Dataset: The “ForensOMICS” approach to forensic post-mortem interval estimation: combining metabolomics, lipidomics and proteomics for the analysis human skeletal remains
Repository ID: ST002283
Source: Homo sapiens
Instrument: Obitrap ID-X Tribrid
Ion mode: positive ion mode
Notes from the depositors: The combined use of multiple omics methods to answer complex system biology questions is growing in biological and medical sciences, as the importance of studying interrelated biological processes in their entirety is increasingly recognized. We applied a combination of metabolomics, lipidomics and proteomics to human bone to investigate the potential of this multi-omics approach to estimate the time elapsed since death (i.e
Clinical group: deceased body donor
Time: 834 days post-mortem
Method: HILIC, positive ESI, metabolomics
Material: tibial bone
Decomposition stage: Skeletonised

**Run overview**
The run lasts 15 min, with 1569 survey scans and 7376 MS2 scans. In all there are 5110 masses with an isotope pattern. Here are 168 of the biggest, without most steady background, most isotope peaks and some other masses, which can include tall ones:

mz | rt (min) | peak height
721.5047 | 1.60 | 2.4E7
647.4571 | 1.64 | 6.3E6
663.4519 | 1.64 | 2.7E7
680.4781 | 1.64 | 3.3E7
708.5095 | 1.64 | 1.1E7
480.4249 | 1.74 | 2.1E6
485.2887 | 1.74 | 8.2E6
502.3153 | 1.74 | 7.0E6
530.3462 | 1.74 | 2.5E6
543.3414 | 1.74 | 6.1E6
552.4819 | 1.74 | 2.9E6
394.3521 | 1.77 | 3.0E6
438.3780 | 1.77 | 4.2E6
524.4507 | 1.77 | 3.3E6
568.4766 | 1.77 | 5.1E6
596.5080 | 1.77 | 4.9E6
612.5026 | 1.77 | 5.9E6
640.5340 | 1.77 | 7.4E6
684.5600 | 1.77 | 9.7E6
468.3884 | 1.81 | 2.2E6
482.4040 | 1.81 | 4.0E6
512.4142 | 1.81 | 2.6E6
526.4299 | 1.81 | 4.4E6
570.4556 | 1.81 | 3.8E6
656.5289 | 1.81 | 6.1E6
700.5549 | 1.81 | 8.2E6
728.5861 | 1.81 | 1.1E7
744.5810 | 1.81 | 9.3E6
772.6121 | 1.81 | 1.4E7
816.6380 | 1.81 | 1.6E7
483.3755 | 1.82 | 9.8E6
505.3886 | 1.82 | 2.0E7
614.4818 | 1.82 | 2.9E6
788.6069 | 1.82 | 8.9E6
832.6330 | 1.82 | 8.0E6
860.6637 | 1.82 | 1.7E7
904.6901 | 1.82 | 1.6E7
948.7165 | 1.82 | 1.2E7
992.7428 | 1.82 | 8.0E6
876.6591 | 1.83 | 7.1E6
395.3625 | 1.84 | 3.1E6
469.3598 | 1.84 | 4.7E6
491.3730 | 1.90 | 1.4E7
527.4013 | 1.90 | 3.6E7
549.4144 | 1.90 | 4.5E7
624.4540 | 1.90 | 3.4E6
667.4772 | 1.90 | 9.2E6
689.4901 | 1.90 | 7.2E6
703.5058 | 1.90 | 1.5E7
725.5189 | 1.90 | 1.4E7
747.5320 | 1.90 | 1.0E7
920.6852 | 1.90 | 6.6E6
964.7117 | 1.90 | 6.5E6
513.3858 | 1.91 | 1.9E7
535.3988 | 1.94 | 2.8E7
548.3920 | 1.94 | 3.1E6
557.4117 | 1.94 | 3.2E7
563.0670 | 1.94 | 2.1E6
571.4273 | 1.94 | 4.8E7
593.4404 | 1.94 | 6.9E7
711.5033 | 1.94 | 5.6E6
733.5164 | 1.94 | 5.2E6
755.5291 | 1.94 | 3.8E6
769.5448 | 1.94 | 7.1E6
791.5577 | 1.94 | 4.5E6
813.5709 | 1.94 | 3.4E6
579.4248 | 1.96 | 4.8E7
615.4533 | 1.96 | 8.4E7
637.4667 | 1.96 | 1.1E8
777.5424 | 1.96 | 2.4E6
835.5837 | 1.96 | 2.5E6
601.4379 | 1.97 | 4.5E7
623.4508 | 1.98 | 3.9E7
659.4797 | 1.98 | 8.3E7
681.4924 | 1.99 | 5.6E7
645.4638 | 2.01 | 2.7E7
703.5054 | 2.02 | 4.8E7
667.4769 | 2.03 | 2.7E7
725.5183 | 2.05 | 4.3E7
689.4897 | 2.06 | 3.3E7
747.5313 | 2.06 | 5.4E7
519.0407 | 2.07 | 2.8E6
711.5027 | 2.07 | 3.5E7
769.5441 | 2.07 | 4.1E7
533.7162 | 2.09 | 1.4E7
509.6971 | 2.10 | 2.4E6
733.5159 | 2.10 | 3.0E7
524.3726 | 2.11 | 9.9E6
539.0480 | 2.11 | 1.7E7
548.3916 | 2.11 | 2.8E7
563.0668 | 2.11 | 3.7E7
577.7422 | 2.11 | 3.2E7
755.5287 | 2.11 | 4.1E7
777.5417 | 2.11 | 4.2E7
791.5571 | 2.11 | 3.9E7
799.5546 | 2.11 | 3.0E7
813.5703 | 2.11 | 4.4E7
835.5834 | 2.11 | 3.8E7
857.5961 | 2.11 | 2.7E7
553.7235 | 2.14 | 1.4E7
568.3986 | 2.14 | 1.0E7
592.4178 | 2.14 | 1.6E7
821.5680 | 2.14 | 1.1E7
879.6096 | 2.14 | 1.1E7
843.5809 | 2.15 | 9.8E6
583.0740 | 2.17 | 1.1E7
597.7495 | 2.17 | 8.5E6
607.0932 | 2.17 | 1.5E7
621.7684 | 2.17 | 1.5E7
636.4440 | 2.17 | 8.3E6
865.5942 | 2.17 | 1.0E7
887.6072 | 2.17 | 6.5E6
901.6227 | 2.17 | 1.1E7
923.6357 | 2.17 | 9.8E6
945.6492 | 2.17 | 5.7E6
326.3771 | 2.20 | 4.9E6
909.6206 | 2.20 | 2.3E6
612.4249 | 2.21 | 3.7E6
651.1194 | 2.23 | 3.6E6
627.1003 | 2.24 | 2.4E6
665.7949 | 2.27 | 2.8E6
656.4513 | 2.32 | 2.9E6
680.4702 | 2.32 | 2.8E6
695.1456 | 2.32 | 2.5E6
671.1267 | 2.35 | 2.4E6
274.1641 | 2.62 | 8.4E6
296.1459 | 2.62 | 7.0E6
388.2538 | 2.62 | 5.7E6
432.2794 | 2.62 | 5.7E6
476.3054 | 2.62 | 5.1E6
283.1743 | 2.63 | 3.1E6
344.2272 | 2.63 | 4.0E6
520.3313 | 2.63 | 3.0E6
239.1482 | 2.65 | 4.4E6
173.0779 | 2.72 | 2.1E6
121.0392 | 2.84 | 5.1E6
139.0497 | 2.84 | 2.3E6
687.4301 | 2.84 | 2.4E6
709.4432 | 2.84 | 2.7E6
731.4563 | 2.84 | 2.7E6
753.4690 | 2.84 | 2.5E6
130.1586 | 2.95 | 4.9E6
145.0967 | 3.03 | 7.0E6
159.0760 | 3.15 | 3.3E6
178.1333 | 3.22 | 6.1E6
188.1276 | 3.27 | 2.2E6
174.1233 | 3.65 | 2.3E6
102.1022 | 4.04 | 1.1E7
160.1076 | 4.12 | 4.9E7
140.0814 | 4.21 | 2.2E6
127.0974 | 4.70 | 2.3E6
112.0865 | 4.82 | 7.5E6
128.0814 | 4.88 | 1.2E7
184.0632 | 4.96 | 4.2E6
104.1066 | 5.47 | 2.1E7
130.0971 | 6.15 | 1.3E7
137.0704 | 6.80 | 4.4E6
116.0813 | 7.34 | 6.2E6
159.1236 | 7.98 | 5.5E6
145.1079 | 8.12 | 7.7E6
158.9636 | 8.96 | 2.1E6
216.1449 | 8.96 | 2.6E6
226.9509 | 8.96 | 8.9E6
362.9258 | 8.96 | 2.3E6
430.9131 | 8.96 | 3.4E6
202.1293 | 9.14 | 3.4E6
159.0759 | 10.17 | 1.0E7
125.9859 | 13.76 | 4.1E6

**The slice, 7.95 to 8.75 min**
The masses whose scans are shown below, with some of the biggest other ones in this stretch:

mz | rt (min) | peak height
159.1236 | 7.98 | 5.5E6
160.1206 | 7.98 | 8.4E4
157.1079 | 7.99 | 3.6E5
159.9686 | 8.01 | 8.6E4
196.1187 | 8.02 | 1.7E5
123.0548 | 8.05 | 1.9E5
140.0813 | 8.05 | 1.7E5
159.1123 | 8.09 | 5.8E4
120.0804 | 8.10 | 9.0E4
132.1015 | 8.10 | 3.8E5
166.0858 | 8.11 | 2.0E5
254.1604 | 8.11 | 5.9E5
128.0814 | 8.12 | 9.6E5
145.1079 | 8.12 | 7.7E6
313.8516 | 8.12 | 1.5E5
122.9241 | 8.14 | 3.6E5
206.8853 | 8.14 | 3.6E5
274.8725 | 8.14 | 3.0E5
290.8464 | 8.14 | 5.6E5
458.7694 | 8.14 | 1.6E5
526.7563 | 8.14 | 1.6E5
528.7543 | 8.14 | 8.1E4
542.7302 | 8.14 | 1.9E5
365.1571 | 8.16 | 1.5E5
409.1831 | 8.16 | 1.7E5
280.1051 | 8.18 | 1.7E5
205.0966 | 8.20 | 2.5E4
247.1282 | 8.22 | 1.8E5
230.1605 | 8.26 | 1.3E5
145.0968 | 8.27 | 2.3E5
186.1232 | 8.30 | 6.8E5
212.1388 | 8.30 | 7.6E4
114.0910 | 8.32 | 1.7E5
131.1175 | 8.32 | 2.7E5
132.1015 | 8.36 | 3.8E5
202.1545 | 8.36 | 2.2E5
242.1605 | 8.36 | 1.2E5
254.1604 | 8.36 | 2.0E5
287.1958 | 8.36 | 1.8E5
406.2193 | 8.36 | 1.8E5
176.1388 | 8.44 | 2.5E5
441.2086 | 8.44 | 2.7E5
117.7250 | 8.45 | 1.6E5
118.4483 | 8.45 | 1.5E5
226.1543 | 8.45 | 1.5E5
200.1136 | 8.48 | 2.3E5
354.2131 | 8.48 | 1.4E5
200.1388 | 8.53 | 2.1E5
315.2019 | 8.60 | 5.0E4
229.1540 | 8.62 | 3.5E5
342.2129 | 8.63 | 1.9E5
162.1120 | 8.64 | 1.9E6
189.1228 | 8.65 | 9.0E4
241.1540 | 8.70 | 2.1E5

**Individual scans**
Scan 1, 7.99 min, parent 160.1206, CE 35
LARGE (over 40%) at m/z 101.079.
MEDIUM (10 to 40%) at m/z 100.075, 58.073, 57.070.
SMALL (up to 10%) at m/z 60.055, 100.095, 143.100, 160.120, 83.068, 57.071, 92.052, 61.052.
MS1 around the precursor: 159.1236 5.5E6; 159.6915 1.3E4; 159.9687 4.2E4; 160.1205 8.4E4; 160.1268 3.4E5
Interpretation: Formula: undetermined. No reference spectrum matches. The spectrum may be mixed.

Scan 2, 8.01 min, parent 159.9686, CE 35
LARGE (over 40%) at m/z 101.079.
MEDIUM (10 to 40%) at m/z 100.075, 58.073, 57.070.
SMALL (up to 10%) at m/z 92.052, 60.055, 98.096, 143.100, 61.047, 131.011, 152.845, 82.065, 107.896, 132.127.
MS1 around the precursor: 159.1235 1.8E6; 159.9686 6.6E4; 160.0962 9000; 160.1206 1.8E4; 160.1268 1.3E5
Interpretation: Formula: undetermined. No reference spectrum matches. The spectrum may be mixed.

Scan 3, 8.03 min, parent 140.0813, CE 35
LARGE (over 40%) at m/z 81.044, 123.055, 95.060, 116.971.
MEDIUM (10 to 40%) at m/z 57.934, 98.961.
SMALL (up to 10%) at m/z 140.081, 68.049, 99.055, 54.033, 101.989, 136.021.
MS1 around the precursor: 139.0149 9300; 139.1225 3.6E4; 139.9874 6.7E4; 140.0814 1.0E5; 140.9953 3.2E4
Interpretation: The ion is C6H10N3O+. Confidence 1.00.
Assigned peaks:
68.049 C4H6N+
81.044 C4H5N2+
95.060 C5H7N2+
99.055 C4H7N2O+
123.055 C6H7N2O+
140.081 precursor

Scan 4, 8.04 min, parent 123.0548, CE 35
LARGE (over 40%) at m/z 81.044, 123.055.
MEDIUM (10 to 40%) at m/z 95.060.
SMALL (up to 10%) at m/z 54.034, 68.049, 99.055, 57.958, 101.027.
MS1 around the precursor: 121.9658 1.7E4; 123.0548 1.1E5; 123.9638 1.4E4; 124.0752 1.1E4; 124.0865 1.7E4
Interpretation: The ion is C6H7N2O+. Confidence 1.00.
Assigned peaks:
54.034 C3H4N+
68.049 C4H6N+
81.044 C4H5N2+
95.060 C5H7N2+
123.055 precursor

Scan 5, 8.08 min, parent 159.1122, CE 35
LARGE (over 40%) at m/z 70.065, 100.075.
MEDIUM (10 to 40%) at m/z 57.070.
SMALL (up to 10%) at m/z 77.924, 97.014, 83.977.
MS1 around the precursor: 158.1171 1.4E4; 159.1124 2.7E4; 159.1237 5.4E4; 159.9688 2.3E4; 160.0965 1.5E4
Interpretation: C7H15N2O2+; most likely C7H14N2O2 as [M+H]+. No structure assigned. Confidence 0.94. Class: Carboxylic acids and derivatives.
Assigned peaks:
57.070 C4H9+
70.065 C4H8N+
100.075 C5H10NO+

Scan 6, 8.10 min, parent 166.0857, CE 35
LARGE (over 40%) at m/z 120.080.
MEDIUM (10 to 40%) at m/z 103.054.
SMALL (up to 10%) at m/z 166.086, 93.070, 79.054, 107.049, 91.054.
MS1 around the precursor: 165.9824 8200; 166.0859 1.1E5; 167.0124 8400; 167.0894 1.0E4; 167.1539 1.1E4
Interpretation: [M+H]+ of Phenylalanine (C9H11NO2); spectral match. O=C(O)C(N)Cc1ccccc1. Belongs to Carboxylic acids and derivatives.
Assigned peaks:
79.054 C6H7+
91.054 C7H7+
93.070 C7H9+
103.054 C8H7+
107.049 C7H7O+
120.080 C8H10N+
166.086 precursor

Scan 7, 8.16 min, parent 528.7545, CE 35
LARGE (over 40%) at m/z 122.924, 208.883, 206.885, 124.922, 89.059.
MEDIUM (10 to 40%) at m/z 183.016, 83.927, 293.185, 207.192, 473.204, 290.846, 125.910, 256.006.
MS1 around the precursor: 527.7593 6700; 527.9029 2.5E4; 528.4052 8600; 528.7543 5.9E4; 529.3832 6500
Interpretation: Reads as inorganic or metal-containing ion. This scan alone may not settle the call. Confidence 0.78.

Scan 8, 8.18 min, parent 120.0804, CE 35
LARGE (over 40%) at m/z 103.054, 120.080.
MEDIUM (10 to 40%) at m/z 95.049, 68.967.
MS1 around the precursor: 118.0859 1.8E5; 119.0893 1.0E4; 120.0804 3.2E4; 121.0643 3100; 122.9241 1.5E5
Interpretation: The ion is C8H10N+. Confidence 1.00.
Assigned peaks:
103.054 C8H7+
120.080 precursor

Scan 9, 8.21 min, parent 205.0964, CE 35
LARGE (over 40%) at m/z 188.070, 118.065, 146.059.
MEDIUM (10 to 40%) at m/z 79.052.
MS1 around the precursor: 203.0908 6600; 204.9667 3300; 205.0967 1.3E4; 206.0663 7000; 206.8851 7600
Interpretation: Tentatively Tryptophan, NC(Cc1c[nH]c2ccccc12)C(=O)O or a related isomer (C11H12N2O2, [M+H]+). Confidence 0.57.
Ranked candidates for C11H12N2O2 [M+H]+:
Tryptophan, NC(Cc1c[nH]c2ccccc12)C(=O)O: 0.47
2-(1H-indol-3-ylmethylamino)acetic acid, O=C(O)CNCc1c[nH]c2ccccc12: 0.10
not listed: 0.43
Assigned peaks:
118.065 C8H8N+
146.059 C9H8NO+
188.070 C11H10NO2+

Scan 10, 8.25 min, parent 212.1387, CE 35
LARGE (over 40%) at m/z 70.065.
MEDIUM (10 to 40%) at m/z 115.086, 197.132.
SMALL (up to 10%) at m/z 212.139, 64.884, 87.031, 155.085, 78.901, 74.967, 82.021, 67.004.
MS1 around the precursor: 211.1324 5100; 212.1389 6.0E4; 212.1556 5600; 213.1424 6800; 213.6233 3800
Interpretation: C10H18N3O2+; most likely C10H17N3O2 as [M+H]+. No structure assigned. Confidence 0.97.
Assigned peaks:
70.065 C4H8N+
115.086 C5H11N2O+
212.139 precursor

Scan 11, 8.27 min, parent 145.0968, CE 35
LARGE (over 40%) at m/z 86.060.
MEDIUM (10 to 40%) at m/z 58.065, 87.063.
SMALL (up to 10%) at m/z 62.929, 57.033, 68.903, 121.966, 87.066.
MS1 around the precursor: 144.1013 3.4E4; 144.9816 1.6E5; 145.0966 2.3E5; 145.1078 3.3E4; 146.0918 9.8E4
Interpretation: C6H13N2O2+; most likely C6H12N2O2 as [M+H]+. No structure assigned. Confidence 0.95.
Assigned peaks:
58.065 C3H8N+
86.060 C4H8NO+

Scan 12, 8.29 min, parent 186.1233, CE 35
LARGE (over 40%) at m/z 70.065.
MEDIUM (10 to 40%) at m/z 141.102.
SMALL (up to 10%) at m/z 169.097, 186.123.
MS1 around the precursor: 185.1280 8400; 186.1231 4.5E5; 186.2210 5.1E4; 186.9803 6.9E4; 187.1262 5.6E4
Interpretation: C8H16N3O2+; most likely C8H15N3O2 as [M+H]+. No structure assigned. Confidence 0.99. Class: Carboxylic acids and derivatives.
Ranked candidates for C8H15N3O2 [M+H]+:
N-[(2S)-1-amino-1-oxopropan-2-yl]pyrrolidine-2-carboxamide, CC(NC(=O)C1CCCN1)C(N)=O: 0.32
not listed: 0.68
Assigned peaks:
70.065 C4H8N+
141.102 C7H13N2O+
169.097 C8H13N2O2+
186.123 precursor

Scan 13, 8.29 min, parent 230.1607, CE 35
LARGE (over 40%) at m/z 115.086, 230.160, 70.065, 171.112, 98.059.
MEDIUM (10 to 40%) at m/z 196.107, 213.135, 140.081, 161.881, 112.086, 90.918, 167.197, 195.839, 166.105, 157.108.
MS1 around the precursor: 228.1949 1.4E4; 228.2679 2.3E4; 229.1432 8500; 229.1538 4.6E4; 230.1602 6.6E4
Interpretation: C9H20N5O2+; most likely C9H19N5O2 as [M+H]+. No structure assigned. Confidence 0.92. Class: Carboxylic acids and derivatives.
Ranked candidates for C9H19N5O2 [M+H]+:
2-amino-5-(diaminomethylideneamino)-N-propanoylpentanamide, CCC(=O)NC(=O)C(N)CCCN=C(N)N: 0.29
CCC(=O)NC(CCCN=C(N)N)C(N)=O (in silico): 0.07
CC(=O)CNC(=O)C(N)CCCN=C(N)N: 0.03
not listed: 0.61
Assigned peaks:
70.065 C4H8N+
98.059 C5H8NO+
112.086 C5H10N3+
115.086 C5H11N2O+
140.081 C6H10N3O+
157.108 C6H13N4O+
171.112 C8H15N2O2+
213.135 C9H17N4O2+
230.160 precursor

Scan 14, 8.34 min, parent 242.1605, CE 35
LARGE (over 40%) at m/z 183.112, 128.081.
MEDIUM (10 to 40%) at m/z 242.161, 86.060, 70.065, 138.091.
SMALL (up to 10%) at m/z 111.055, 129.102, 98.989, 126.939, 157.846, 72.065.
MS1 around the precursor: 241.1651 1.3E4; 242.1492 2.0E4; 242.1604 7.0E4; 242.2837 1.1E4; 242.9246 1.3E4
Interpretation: C10H20N5O2+; most likely C10H19N5O2 as [M+H]+. No structure assigned. Confidence 0.98. Class: Carboxylic acids and derivatives.
Ranked candidates for C10H19N5O2 [M+H]+:
NC(=O)C1CCCN1C(=O)CCCN=C(N)N (in silico): 0.15
NC(N)=NCCCC(=O)NC(=O)C1CCCN1 (in silico): 0.04
NC(N)=NCCCC(=O)NC1CCCNC1=O (in silico): 0.03
not listed: 0.78
Assigned peaks:
70.065 C4H8N+
86.060 C4H8NO+
111.055 C5H7N2O+
128.081 C5H10N3O+
129.102 C6H13N2O+
138.091 C8H12NO+
183.112 C9H15N2O2+
242.161 precursor

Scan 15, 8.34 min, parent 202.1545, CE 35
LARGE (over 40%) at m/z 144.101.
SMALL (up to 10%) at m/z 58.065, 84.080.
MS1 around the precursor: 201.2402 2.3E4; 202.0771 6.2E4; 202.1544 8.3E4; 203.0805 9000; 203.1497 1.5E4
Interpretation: The ion is C9H20N3O2+. Confidence 0.97.
Assigned peaks:
58.065 C3H8N+
144.101 C7H14NO2+

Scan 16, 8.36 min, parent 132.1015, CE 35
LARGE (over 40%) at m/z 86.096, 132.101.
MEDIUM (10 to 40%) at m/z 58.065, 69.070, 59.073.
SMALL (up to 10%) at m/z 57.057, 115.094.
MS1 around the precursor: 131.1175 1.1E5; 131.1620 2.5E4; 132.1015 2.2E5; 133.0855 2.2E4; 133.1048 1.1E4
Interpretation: C6H14NO2+; most likely C6H13NO2 as [M+H]+. No structure assigned. Confidence 0.90.
Ranked candidates for C6H13NO2 [M+H]+:
Alanine betaine, CC(C(=O)[O-])[N+](C)(C)C: 0.25
Leucine, CC(C)CC(N)C(=O)O: 0.06
Isoleucine, CCC(C)C(N)C(=O)O: 0.06
not listed: 0.63
Assigned peaks:
58.065 C3H8N+
69.070 C5H9+
86.096 C5H12N+
132.101 precursor

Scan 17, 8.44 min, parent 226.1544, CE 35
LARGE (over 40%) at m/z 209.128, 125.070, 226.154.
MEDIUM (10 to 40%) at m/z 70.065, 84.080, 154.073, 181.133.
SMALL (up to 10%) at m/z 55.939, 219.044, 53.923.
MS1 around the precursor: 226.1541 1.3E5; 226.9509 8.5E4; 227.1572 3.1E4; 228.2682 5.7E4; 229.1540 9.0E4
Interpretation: C11H20N3O2+; most likely C11H19N3O2 as [M+H]+. No structure assigned. Confidence 0.82. Class: Carboxylic acids and derivatives.
Assigned peaks:
70.065 C4H8N+
84.080 C5H10N+
125.070 C6H9N2O+
154.073 C7H10N2O2+•
181.133 C10H17N2O+
209.128 C11H17N2O2+
226.154 precursor

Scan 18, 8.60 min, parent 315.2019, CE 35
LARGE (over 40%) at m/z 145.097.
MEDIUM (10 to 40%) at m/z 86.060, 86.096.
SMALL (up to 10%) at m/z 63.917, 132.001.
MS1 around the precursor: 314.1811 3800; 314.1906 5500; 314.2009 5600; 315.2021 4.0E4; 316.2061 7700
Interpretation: Ion formula probably C14H27N4O4+. Another ion of the same compound would help confirm this. Confidence 0.78.
Assigned peaks:
86.060 C4H8NO+
86.096 C5H12N+
145.097 C6H13N2O2+

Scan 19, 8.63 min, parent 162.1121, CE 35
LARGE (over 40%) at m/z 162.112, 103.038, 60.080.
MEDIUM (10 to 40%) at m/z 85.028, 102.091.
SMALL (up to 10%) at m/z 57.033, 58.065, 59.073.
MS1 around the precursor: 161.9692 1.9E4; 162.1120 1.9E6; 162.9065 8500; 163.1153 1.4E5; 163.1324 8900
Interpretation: The ion is C7H16NO3+. Confidence 1.00.
Assigned peaks:
57.033 C3H5O+
58.065 C3H8N+
60.080 C3H10N+
85.028 C4H5O2+
102.091 C5H12NO+
103.038 C4H7O3+
162.112 precursor

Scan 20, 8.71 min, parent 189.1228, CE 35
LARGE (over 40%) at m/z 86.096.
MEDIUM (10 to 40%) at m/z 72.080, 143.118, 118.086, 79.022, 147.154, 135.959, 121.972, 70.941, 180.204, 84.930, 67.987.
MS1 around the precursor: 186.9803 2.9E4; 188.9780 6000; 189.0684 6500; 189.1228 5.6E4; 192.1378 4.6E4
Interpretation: C8H17N2O3+; most likely C8H16N2O3 as [M+H]+. No structure assigned. Confidence 0.92. Class: Carboxylic acids and derivatives.
Ranked candidates for C8H16N2O3 [M+H]+:
Ala-Val, CC(N)C(=O)NC(C(=O)O)C(C)C: 0.12
CCCNC(C)C(=O)NCC(=O)O (in silico): 0.04
not listed: 0.84
Assigned peaks:
72.080 C4H10N+
86.096 C5H12N+
118.086 C5H12NO2+
143.118 C7H15N2O+

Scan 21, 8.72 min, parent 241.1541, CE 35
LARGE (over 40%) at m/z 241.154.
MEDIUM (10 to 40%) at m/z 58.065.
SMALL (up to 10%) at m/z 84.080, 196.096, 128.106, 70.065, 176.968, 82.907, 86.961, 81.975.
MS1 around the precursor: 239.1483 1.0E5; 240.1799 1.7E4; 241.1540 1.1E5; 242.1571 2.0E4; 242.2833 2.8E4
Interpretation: The ion is C12H21N2O3+. Confidence 1.00. Class: Carboxylic acids and derivatives.
Assigned peaks:
58.065 C3H8N+
70.065 C4H8N+
84.080 C5H10N+
128.106 C7H14NO+
196.096 C10H14NO3+
241.154 precursor

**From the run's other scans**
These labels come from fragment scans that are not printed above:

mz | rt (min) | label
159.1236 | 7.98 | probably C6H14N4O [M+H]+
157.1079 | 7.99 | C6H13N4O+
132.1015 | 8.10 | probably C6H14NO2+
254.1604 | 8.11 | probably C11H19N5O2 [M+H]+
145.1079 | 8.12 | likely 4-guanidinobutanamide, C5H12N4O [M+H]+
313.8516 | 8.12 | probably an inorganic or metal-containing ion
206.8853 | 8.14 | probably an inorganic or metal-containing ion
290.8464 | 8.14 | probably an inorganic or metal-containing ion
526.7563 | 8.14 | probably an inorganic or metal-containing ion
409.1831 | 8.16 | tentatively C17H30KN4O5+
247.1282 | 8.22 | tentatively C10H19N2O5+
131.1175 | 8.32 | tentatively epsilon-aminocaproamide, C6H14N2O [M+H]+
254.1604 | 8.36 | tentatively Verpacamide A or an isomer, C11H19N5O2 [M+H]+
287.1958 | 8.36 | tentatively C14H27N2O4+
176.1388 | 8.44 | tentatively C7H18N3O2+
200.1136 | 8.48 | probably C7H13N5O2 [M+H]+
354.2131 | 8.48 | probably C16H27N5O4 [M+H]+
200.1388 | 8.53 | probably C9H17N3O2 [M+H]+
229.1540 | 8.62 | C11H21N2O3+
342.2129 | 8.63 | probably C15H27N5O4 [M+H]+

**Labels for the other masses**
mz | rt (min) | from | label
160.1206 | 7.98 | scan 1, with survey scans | probably an isotope peak of 159.1236
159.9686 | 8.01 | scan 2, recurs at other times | unknown (perhaps background, or a peak's tail)
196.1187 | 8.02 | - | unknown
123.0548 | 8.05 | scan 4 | C6H7N2O+
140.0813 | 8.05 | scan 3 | C6H10N3O+
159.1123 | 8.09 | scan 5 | probably C7H14N2O2 [M+H]+
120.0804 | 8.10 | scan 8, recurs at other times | C8H10N+ (perhaps background, or a peak's tail)
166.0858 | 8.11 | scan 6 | putatively Phenylalanine, C9H11NO2 [M+H]+
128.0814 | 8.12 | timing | probably [M+H-NH3]+ of the molecule that gives 145.1079 (likely 4-guanidinobutanamide)
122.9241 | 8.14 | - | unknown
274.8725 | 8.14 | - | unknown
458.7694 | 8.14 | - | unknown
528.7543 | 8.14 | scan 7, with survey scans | probably an isotope peak of 526.7563
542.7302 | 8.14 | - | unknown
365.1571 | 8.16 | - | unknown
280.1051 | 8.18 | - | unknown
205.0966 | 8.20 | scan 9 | tentatively Tryptophan or an isomer, C11H12N2O2 [M+H]+
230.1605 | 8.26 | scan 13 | probably C9H19N5O2 [M+H]+
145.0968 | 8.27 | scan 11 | probably C6H12N2O2 [M+H]+
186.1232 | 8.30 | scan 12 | probably C8H15N3O2 [M+H]+
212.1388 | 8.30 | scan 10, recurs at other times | probably C10H17N3O2 [M+H]+ (perhaps background, or a peak's tail)
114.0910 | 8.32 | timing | probably [M+H-NH3]+ of the molecule that gives 131.1175 (tentatively epsilon-aminocaproamide)
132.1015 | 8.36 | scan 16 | probably C6H13NO2 [M+H]+
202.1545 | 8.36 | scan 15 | C9H20N3O2+
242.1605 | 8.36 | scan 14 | probably C10H19N5O2 [M+H]+
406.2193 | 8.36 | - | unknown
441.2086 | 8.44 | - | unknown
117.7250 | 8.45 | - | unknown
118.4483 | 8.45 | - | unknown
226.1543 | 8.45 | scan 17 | probably C11H19N3O2 [M+H]+
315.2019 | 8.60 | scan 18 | tentatively C14H27N4O4+
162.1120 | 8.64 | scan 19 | C7H16NO3+
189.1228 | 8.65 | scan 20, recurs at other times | probably C8H16N2O3 [M+H]+ (perhaps background, or a peak's tail)
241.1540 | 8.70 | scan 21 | C12H21N2O3+

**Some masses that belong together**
- At 8.12 min, 2 masses probably come from one molecule, likely 4-guanidinobutanamide (C5H12N4O): 145.1079 [M+H]+ and 128.0814 [M+H-NH3]+.
- At 8.32 min, 2 masses probably come from one molecule, tentatively epsilon-aminocaproamide (C6H14N2O): 131.1175 [M+H]+ and 114.0910 [M+H-NH3]+.